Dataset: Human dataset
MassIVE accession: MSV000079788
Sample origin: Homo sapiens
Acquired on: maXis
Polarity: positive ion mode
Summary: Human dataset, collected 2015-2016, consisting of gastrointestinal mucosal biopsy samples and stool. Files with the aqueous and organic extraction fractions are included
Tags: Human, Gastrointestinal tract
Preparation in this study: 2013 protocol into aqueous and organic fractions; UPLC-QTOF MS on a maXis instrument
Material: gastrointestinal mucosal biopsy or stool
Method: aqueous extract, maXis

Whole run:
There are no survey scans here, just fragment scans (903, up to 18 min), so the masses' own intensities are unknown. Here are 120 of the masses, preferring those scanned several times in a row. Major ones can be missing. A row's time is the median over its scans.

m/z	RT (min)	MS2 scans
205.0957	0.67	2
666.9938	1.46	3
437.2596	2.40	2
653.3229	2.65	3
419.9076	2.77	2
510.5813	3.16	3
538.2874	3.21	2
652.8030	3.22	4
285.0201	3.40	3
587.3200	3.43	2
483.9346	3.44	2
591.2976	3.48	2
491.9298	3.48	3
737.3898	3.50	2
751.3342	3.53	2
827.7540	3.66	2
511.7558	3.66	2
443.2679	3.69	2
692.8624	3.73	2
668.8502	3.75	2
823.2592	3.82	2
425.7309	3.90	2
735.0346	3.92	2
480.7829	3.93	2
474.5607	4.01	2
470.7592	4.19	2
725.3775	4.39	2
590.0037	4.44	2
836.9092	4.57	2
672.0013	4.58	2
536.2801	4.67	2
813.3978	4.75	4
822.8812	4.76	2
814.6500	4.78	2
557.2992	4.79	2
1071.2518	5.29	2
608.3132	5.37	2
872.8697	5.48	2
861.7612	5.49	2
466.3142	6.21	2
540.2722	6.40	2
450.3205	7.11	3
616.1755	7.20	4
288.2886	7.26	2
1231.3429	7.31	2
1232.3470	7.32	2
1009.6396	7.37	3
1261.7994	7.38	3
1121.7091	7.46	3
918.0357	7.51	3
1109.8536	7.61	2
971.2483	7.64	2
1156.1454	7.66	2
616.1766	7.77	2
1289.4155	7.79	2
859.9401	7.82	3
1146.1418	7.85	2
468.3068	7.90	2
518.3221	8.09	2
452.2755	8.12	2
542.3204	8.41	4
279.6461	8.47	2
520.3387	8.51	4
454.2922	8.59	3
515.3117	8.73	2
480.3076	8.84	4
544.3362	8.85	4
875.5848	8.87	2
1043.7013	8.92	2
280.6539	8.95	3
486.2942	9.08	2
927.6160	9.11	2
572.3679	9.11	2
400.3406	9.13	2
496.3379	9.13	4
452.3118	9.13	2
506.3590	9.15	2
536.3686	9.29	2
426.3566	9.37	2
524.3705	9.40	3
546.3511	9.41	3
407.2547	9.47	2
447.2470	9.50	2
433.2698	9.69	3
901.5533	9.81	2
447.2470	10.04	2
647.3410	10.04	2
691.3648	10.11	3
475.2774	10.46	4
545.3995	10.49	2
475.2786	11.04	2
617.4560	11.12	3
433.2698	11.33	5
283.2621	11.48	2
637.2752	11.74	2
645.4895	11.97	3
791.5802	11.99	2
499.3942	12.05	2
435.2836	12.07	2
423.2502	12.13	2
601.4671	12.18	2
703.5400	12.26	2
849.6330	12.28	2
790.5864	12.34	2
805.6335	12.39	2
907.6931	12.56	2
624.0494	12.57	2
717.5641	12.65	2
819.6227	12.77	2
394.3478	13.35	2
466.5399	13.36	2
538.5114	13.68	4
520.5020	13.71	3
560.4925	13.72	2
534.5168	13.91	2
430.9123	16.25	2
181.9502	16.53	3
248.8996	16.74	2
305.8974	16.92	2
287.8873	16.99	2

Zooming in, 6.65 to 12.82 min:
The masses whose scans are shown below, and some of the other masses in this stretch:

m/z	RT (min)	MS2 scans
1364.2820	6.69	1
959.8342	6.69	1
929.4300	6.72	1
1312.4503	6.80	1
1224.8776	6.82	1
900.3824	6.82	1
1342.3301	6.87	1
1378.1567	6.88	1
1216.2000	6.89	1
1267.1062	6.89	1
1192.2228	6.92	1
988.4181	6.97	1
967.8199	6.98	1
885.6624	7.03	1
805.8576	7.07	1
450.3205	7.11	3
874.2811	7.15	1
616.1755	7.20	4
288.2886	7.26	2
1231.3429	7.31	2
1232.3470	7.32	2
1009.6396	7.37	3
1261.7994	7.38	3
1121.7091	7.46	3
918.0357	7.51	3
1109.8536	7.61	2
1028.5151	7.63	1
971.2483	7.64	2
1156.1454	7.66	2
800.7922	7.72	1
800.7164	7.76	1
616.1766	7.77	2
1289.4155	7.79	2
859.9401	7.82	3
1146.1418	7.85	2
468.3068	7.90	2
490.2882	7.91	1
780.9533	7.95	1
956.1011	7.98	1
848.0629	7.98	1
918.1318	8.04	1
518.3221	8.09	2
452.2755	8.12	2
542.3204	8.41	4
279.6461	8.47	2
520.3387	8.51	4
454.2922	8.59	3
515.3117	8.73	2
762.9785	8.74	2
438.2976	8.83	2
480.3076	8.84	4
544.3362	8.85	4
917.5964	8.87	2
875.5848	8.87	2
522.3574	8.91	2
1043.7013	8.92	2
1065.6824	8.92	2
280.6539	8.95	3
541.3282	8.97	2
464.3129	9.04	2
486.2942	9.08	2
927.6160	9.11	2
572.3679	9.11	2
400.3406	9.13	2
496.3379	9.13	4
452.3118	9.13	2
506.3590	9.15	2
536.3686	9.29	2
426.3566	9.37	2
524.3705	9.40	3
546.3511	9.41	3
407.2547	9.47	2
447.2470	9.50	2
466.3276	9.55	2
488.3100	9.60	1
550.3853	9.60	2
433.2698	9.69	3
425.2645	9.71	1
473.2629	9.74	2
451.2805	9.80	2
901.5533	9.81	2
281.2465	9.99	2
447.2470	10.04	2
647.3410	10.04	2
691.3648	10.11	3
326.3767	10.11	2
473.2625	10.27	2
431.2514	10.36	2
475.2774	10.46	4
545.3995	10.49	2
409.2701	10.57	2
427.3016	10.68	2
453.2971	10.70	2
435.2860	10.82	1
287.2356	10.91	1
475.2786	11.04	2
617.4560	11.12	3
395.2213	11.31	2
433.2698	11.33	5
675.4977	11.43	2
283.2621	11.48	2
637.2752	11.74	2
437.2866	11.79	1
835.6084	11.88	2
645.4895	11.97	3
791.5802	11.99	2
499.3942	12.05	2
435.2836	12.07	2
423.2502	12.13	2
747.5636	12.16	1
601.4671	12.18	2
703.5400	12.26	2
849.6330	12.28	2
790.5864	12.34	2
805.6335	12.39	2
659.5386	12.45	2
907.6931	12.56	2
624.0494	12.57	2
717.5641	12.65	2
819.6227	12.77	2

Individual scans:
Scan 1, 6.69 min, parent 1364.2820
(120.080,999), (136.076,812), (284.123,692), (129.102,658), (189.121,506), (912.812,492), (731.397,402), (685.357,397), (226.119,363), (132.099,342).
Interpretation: By mass alone: 136.076 C8H10NO+. Often a marker: 136.076 (tyrosine immonium); isomers are possible.

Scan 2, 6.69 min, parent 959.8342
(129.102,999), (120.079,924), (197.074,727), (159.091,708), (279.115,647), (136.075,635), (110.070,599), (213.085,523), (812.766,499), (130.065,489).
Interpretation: By mass alone: 130.065 C9H8N+. Often a marker: 130.065 (indole methylene); isomers are possible.

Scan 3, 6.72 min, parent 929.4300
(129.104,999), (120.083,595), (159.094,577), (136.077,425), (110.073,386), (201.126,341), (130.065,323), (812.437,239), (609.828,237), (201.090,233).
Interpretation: By mass alone: 130.065 C9H8N+. Often a marker: 130.065 (indole methylene); isomers are possible.

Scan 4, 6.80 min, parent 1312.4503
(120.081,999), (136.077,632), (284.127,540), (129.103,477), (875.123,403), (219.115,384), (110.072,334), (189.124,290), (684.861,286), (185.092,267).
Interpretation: Unassigned.

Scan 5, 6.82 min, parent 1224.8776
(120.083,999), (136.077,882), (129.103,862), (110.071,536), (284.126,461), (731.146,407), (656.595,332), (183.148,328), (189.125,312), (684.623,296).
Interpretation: No confident match or formula.

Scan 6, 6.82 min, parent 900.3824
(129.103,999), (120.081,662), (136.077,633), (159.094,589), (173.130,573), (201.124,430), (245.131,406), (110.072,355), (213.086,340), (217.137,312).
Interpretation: Not annotated.

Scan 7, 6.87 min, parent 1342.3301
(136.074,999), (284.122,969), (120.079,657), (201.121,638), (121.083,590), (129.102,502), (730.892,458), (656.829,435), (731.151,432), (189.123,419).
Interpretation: No confident match or formula.

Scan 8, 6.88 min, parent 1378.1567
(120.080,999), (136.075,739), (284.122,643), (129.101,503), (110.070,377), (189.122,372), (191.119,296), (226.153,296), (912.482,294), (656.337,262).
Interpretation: Not annotated.

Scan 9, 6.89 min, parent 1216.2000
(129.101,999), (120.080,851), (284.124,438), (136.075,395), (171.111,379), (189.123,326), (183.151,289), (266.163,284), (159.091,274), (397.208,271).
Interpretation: No confident match or formula.

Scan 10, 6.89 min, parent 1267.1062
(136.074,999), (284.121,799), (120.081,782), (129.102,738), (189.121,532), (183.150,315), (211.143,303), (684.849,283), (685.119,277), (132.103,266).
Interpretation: By mass alone: 132.103 C6H14NO2+.

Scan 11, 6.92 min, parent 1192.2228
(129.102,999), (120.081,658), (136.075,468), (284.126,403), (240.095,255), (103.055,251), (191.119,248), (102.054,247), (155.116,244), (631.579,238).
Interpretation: By mass alone: 102.054 C4H8NO2+.

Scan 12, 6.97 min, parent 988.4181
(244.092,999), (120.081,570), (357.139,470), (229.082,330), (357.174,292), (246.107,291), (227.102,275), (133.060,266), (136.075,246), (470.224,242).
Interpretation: No annotation.

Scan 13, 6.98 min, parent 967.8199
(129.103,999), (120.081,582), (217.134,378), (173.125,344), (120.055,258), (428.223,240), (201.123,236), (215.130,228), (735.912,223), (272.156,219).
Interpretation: No confident match or formula.

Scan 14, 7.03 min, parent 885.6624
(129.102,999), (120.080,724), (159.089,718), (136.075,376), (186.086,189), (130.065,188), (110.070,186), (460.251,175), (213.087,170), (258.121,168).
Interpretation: By mass alone: 130.065 C9H8N+. Often a marker: 130.065 (indole methylene); isomers are possible.

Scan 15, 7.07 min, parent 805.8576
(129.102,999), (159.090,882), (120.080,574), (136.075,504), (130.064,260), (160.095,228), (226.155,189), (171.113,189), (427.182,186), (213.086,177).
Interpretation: No confident match or formula.

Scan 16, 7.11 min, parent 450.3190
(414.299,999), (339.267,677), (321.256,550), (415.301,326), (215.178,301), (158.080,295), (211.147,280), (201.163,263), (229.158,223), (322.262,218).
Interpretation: Neutral formula C26H43NO5 ([M+H]+); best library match glycodeoxycholic acid, SMILES CC(CCC(=O)NCC(=O)O)C1CCC2C3CCC4CC(O)CCC4(C)C3CC(O)C12C. Class: Steroids and steroid derivatives.
Peak assignments: 414.299 = C26H40NO3+ (loss of 2 H2O); 339.267 = C24H35O+; 321.256 = C24H33+; 229.158 = C16H21O+; 215.178 = C16H23+; 211.147 = C16H19+; 201.163 = C15H21+; 158.080 = C7H12NO3+

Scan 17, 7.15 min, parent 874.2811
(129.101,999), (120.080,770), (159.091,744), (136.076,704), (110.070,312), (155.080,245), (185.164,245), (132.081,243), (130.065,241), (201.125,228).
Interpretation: By mass alone: 132.081 C9H10N+, 130.065 C9H8N+. Often a marker: 130.065 (indole methylene); isomers are possible.

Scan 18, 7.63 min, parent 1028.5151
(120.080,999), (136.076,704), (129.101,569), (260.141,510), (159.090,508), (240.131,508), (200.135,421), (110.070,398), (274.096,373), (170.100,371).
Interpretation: By mass alone: 136.076 C8H10NO+. Often a marker: 136.076 (tyrosine immonium); isomers are possible.

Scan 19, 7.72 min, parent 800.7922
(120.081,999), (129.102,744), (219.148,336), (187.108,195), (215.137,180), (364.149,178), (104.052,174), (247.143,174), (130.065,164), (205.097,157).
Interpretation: By mass alone: 130.065 C9H8N+. Often a marker: 130.065 (indole methylene); isomers are possible.

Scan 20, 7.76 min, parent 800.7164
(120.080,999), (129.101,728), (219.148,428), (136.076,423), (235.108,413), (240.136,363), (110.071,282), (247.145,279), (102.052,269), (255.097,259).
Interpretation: Unknown.

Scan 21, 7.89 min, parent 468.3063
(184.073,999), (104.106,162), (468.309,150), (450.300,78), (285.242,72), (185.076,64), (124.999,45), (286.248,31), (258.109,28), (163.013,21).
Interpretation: Fragments are those of a lysophosphatidylcholine. Mass fits LPC 14:0, C22H46NO7P, as [M+H]+.
Peak assignments: 468.309 = C22H47NO7P+ precursor; 285.242 = C17H33O3+; 184.073 = C5H15NO4P+; 124.999 = C2H6O4P+; 104.106 = C5H14NO+

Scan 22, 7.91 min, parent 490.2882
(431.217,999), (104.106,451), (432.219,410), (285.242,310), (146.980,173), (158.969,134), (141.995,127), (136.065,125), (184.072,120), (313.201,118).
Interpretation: Appears at about the same time as scan 21, and together they fit one molecule, C22H46NO7P, as [M+H]+ there and [M+Na]+ here. [M+Na]+ of LPC 14:0, C22H46NO7P. (p = 0.95).
Peak assignments: 431.217 = C19H37NaO7P+ (loss of C3H9N); 285.242 = C17H33O3+; 146.980 = C2H5NaO4P+; 104.106 = C5H14NO+

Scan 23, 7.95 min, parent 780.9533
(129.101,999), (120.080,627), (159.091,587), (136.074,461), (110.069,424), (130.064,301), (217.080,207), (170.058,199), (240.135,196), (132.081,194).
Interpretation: By mass alone: 132.081 C9H10N+.

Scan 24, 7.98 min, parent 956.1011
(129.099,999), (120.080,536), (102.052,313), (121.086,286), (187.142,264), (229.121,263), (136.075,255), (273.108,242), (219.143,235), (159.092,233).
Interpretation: By mass alone: 121.086 C5H13O3+.

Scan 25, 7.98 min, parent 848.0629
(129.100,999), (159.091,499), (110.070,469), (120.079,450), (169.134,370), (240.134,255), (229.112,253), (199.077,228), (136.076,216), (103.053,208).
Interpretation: By mass alone: 169.134 C9H17N2O+, 136.076 C8H10NO+. Often a marker: 136.076 (tyrosine immonium); isomers are possible.

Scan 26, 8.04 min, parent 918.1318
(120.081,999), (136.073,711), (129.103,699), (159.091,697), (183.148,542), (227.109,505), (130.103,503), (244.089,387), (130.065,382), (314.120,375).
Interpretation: By mass alone: 130.065 C9H8N+. Often a marker: 130.065 (indole methylene); isomers are possible.

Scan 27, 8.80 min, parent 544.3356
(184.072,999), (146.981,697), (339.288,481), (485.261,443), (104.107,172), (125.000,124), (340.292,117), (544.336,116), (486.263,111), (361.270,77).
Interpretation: Ion formula C26H52NNaO7P+; adduct and structure open. (p = 0.95). Likely class: Glycerophospholipids.
Peak assignments: 544.336 = C26H52NNaO7P+ precursor; 485.261 = C23H43NaO7P+ (loss of C3H9N); 146.981 = C2H5NaO4P+; 104.107 = C5H14NO+

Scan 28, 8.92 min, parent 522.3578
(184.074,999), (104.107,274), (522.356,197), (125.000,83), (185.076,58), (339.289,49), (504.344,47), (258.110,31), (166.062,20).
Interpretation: C26H52NO7P, seen as [M+H]+: LPC 18:1. Compound class: lysophosphatidylcholine.
Peak assignments: 522.356 = C26H53NO7P+ precursor; 504.344 = C26H51NO6P+ (loss of H2O); 339.289 = C21H39O3+; 166.062 = C5H13NO3P+; 125.000 = C2H6O4P+; 104.107 = C5H14NO+

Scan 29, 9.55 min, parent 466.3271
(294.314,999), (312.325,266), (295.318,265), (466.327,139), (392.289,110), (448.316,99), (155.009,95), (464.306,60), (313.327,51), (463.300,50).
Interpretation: Ion formula C23H49NO6P+; adduct and structure open. (p = 1.00). Likely class: Glycerophospholipids.
Peak assignments: 466.327 = C23H49NO6P+ precursor; 448.316 = C23H47NO5P+ (loss of H2O); 392.289 = C20H43NO4P+ (loss of C3H6O2); 312.325 = C20H42NO+; 294.314 = C20H40N+; 155.009 = C3H8O5P+

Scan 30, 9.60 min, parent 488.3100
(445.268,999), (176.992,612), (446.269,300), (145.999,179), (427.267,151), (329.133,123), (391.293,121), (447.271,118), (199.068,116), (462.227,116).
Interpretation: A weak lead: LPE O-18:1, C23H48NO6P, [M+Na]+. (p = 0.53).
Peak assignments: 445.268 = C21H43NaO6P+ (loss of C2H5N); 391.293 = C21H44O4P+ (loss of C2H4NNaO2); 176.992 = C3H7NaO5P+; 145.999 = C4H5NO3P+

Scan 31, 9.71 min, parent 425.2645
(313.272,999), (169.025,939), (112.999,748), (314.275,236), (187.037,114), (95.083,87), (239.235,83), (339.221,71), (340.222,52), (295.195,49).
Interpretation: [M+H]+ of C20H41O7P; a weak lead is CCCCCCCCCCCCCCCC(=O)OCC(O)COP(=O)(O)OC or something close to it. (p = 0.59). Likely class: Glycerophospholipids.
Peak assignments: 313.272 = C19H37O3+; 239.235 = C16H31O+; 169.025 = C4H10O5P+; 112.999 = CH6O4P+

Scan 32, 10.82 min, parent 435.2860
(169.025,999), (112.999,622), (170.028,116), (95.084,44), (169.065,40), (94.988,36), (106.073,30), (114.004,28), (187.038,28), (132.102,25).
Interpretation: Likely formula C22H43O6P ([M+H]+, ion C22H44O6P+). (p = 0.91).
Ranked candidates for C22H43O6P [M+H]+: CCCCCCCCC=CCCCCCCC=COCC(O)COP(=O)(O)OC (in silico): 15%; other: 85%
Peak assignments: 169.025 = C4H10O5P+; 112.999 = CH6O4P+; 95.084 = C7H11+

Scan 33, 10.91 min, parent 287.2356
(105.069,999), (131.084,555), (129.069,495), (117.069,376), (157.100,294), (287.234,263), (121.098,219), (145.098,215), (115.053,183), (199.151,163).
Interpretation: Ion formula C20H31O+; adduct and structure open. (p = 0.99).
Peak assignments: 287.234 = C20H31O+ precursor; 157.100 = C12H13+; 131.084 = C10H11+; 129.069 = C10H9+; 117.069 = C9H9+; 115.053 = C9H7+; 105.069 = C8H9+

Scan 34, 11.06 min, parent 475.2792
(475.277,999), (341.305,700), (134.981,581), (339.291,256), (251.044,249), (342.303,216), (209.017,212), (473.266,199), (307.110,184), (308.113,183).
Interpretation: Best ion formula, uncertain: C22H45NaO7P+. A better scan would help confirm this.

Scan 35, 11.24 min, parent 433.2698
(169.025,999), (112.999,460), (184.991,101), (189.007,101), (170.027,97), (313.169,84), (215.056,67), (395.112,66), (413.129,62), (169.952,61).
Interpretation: Best ion formula, uncertain: C22H42O6P+. A better scan would help confirm this. (p = 0.78).
Ranked candidates for C22H41O6P [M+H]+: CCCCCCCCC=CCCCCCCCC(=O)OCC1COP(=O)(OC)O1: 17%; other: 83%
Peak assignments: 169.025 = C4H10O5P+; 112.999 = CH6O4P+

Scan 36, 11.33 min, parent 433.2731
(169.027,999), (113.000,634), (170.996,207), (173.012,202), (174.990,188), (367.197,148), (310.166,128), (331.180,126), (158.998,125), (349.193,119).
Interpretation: Best ion formula, uncertain: C22H42O6P+. A better scan would help confirm this.

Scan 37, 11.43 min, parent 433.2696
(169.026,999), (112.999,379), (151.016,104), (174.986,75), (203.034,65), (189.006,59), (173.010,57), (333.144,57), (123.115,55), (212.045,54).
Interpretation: Best ion formula, uncertain: C22H42O6P+. A better scan would help confirm this. (p = 0.78).
Peak assignments: 333.144 = C15H26O6P+; 169.026 = C4H10O5P+; 112.999 = CH6O4P+

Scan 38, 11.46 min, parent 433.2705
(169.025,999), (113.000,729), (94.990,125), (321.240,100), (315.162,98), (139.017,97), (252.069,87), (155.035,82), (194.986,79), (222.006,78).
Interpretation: Best ion formula, uncertain: C22H42O6P+. (p = 0.80).
Peak assignments: 321.240 = C20H33O3+; 169.025 = C4H10O5P+; 113.000 = CH6O4P+

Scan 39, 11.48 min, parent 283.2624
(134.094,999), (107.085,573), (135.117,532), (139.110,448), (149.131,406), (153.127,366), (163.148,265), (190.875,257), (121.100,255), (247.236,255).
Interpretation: Best ion formula, uncertain: C18H35O2+.

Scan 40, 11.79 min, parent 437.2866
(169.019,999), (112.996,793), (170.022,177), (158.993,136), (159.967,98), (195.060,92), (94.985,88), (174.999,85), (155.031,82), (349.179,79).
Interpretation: Unassigned.

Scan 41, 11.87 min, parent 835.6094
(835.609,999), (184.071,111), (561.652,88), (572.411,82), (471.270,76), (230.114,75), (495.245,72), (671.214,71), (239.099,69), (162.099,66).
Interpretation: Best ion formula, uncertain: C48H85NO8P+. The selected precursor is its M+1 isotope peak.

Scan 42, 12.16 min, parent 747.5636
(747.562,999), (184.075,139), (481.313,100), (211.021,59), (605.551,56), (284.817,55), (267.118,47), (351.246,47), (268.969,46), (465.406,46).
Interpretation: Best ion formula, uncertain: C40H80N2O8P+. A better scan would help confirm this.

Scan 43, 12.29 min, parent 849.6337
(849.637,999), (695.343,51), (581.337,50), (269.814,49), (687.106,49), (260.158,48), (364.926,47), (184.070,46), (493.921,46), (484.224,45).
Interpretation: Best ion formula, uncertain: C45H90N2O10P+. This ion alone may not settle the call.

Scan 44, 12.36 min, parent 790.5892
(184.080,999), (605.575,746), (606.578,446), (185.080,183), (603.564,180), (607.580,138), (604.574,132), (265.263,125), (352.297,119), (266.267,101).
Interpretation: Best ion formula, uncertain: C43H85NO9P+. A better scan would help confirm this. (p = 0.51).
Peak assignments: 606.578 = C39H76NO3+; 604.574 = C36H79NO3P+; 184.080 = C5H14NO6+

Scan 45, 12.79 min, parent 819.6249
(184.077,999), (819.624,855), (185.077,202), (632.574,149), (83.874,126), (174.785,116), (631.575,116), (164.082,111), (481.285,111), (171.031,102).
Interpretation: A weak lead: PC 36:2;O, C44H84NO9P, [M+NH4]+. A better scan would help confirm this. (p = 0.66)

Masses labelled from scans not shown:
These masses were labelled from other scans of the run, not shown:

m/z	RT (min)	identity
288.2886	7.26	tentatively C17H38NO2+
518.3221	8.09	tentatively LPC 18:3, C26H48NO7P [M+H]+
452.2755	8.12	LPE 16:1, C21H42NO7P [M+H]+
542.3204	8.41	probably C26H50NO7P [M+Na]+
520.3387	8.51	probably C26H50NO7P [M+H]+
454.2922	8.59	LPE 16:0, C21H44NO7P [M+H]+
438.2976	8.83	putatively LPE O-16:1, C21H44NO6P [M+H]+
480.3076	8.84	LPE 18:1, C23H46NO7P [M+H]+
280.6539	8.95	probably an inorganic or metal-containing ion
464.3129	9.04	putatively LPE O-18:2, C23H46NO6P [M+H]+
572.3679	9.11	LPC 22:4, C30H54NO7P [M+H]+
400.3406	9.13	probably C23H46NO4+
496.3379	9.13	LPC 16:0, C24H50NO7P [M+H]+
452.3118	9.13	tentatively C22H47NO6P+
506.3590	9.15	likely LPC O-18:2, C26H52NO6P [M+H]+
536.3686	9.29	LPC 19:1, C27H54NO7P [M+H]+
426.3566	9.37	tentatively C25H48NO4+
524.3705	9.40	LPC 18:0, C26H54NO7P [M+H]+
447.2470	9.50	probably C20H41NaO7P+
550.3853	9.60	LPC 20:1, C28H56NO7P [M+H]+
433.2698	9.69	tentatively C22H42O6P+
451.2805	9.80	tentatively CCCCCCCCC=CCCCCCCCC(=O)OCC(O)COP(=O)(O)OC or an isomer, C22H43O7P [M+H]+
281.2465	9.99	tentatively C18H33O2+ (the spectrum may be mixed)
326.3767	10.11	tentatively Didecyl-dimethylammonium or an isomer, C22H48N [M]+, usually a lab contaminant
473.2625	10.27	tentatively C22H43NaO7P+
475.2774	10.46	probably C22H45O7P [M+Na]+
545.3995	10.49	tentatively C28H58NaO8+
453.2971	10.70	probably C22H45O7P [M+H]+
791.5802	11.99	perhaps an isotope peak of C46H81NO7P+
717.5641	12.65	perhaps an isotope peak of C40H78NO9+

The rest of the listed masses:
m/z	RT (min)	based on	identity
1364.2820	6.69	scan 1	not assigned
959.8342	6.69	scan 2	not assigned
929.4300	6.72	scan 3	not assigned
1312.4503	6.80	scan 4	not assigned
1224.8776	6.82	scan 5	not assigned
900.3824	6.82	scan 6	not assigned
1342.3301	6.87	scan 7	not assigned
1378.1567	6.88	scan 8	not assigned
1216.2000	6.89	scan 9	not assigned
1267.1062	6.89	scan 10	not assigned
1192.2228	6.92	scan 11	not assigned
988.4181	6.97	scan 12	not assigned
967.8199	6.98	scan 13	not assigned
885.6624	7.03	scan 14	not assigned
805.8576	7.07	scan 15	not assigned
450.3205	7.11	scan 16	putatively glycodeoxycholic acid, C26H43NO5 [M+H]+
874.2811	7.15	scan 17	not assigned
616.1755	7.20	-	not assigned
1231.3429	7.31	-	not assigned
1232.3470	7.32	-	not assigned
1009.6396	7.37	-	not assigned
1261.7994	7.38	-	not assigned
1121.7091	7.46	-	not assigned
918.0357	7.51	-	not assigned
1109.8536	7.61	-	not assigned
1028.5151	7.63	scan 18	not assigned
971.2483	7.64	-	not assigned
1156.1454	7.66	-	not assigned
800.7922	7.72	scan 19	not assigned
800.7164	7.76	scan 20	not assigned
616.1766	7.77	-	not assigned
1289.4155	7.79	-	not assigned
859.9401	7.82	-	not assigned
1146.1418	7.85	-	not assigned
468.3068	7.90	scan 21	LPC 14:0, C22H46NO7P [M+H]+
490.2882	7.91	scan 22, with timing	probably [M+Na]+ of the molecule that gives 468.3068 (LPC 14:0)
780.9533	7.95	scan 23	not assigned
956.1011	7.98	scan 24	not assigned
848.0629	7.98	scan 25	not assigned
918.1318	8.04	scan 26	not assigned
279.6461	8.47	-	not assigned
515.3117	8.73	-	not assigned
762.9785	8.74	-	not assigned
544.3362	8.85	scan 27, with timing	probably [M+Na]+ of the molecule that gives 522.3574 (putatively LPC 18:1)
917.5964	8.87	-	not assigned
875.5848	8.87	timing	probably [2M+H]+ of the molecule that gives 438.2976 (putatively LPE O-16:1)
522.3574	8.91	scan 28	putatively LPC 18:1, C26H52NO7P [M+H]+
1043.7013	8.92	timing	probably [2M+H]+ of the molecule that gives 522.3574 (putatively LPC 18:1)
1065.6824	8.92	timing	probably [2M+Na]+ of the molecule that gives 522.3574 (putatively LPC 18:1)
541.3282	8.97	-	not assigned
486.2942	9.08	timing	probably [M+Na]+ of the molecule that gives 464.3129 (putatively LPE O-18:2)
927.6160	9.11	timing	probably [2M+H]+ of the molecule that gives 464.3129 (putatively LPE O-18:2)
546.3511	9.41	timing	probably [M+Na]+ of the molecule that gives 524.3705 (LPC 18:0)
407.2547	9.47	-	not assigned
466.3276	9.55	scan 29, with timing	probably [M+H]+ of the molecule that gives 488.3100 (tentatively LPE O-18:1)
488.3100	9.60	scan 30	tentatively LPE O-18:1, C23H48NO6P [M+Na]+
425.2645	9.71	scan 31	tentatively CCCCCCCCCCCCCCCC(=O)OCC(O)COP(=O)(O)OC or an isomer, C20H41O7P [M+H]+
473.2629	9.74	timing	probably [M+Na]+ of the molecule that gives 451.2805 (tentatively CCCCCCCCC=CCCCCCCCC(=O)OCC(O)COP(=O)(O)OC or an isomer)
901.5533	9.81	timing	probably [2M+H]+ of the molecule that gives 451.2805 (tentatively CCCCCCCCC=CCCCCCCCC(=O)OCC(O)COP(=O)(O)OC or an isomer)
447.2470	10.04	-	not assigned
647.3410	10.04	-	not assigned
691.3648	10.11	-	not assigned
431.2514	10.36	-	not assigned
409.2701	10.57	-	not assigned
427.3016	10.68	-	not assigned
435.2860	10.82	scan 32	probably C22H43O6P [M+H]+
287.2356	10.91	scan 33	C20H31O+
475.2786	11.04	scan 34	tentatively C22H45NaO7P+
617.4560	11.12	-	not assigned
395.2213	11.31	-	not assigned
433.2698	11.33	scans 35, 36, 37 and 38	tentatively C22H42O6P+
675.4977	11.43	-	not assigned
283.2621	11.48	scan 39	tentatively C18H35O2+
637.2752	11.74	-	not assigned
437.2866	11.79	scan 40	not assigned
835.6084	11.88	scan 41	perhaps an isotope peak of C48H85NO8P+
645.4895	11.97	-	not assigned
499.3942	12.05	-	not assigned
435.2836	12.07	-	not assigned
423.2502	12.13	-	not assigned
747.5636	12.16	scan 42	tentatively C40H80N2O8P+
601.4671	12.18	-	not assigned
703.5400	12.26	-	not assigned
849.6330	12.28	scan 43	tentatively C45H90N2O10P+
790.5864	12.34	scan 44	tentatively C43H85NO9P+
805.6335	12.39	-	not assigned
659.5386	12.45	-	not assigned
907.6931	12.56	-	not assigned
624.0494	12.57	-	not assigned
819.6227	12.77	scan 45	tentatively PC 36:2;O, C44H84NO9P [M+NH4]+

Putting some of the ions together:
- At 7.90 min, 2 masses probably come from one molecule, LPC 14:0 (C22H46NO7P): 468.3068 [M+H]+ and 490.2882 [M+Na]+.
- At 8.83 min, 2 masses probably come from one molecule, putatively LPE O-16:1 (C21H44NO6P): 438.2976 [M+H]+ and 875.5848 [2M+H]+.
- At 8.91 min, 4 masses probably come from one molecule, putatively LPC 18:1 (C26H52NO7P): 522.3574 [M+H]+, 544.3362 [M+Na]+, 1043.7013 [2M+H]+ and 1065.6824 [2M+Na]+.
- At 9.04 min, 3 masses probably come from one molecule, putatively LPE O-18:2 (C23H46NO6P): 464.3129 [M+H]+, 486.2942 [M+Na]+ and 927.6160 [2M+H]+.
- At 9.40 min, 2 masses probably come from one molecule, LPC 18:0 (C26H54NO7P): 524.3705 [M+H]+ and 546.3511 [M+Na]+.
- At 9.60 min, 2 masses probably come from one molecule, tentatively LPE O-18:1 (C23H48NO6P): 488.3100 [M+Na]+ and 466.3276 [M+H]+.
- At 9.80 min, 3 masses probably come from one molecule, tentatively CCCCCCCCC=CCCCCCCCC(=O)OCC(O)COP(=O)(O)OC or an isomer (C22H43O7P): 451.2805 [M+H]+, 473.2629 [M+Na]+ and 901.5533 [2M+H]+.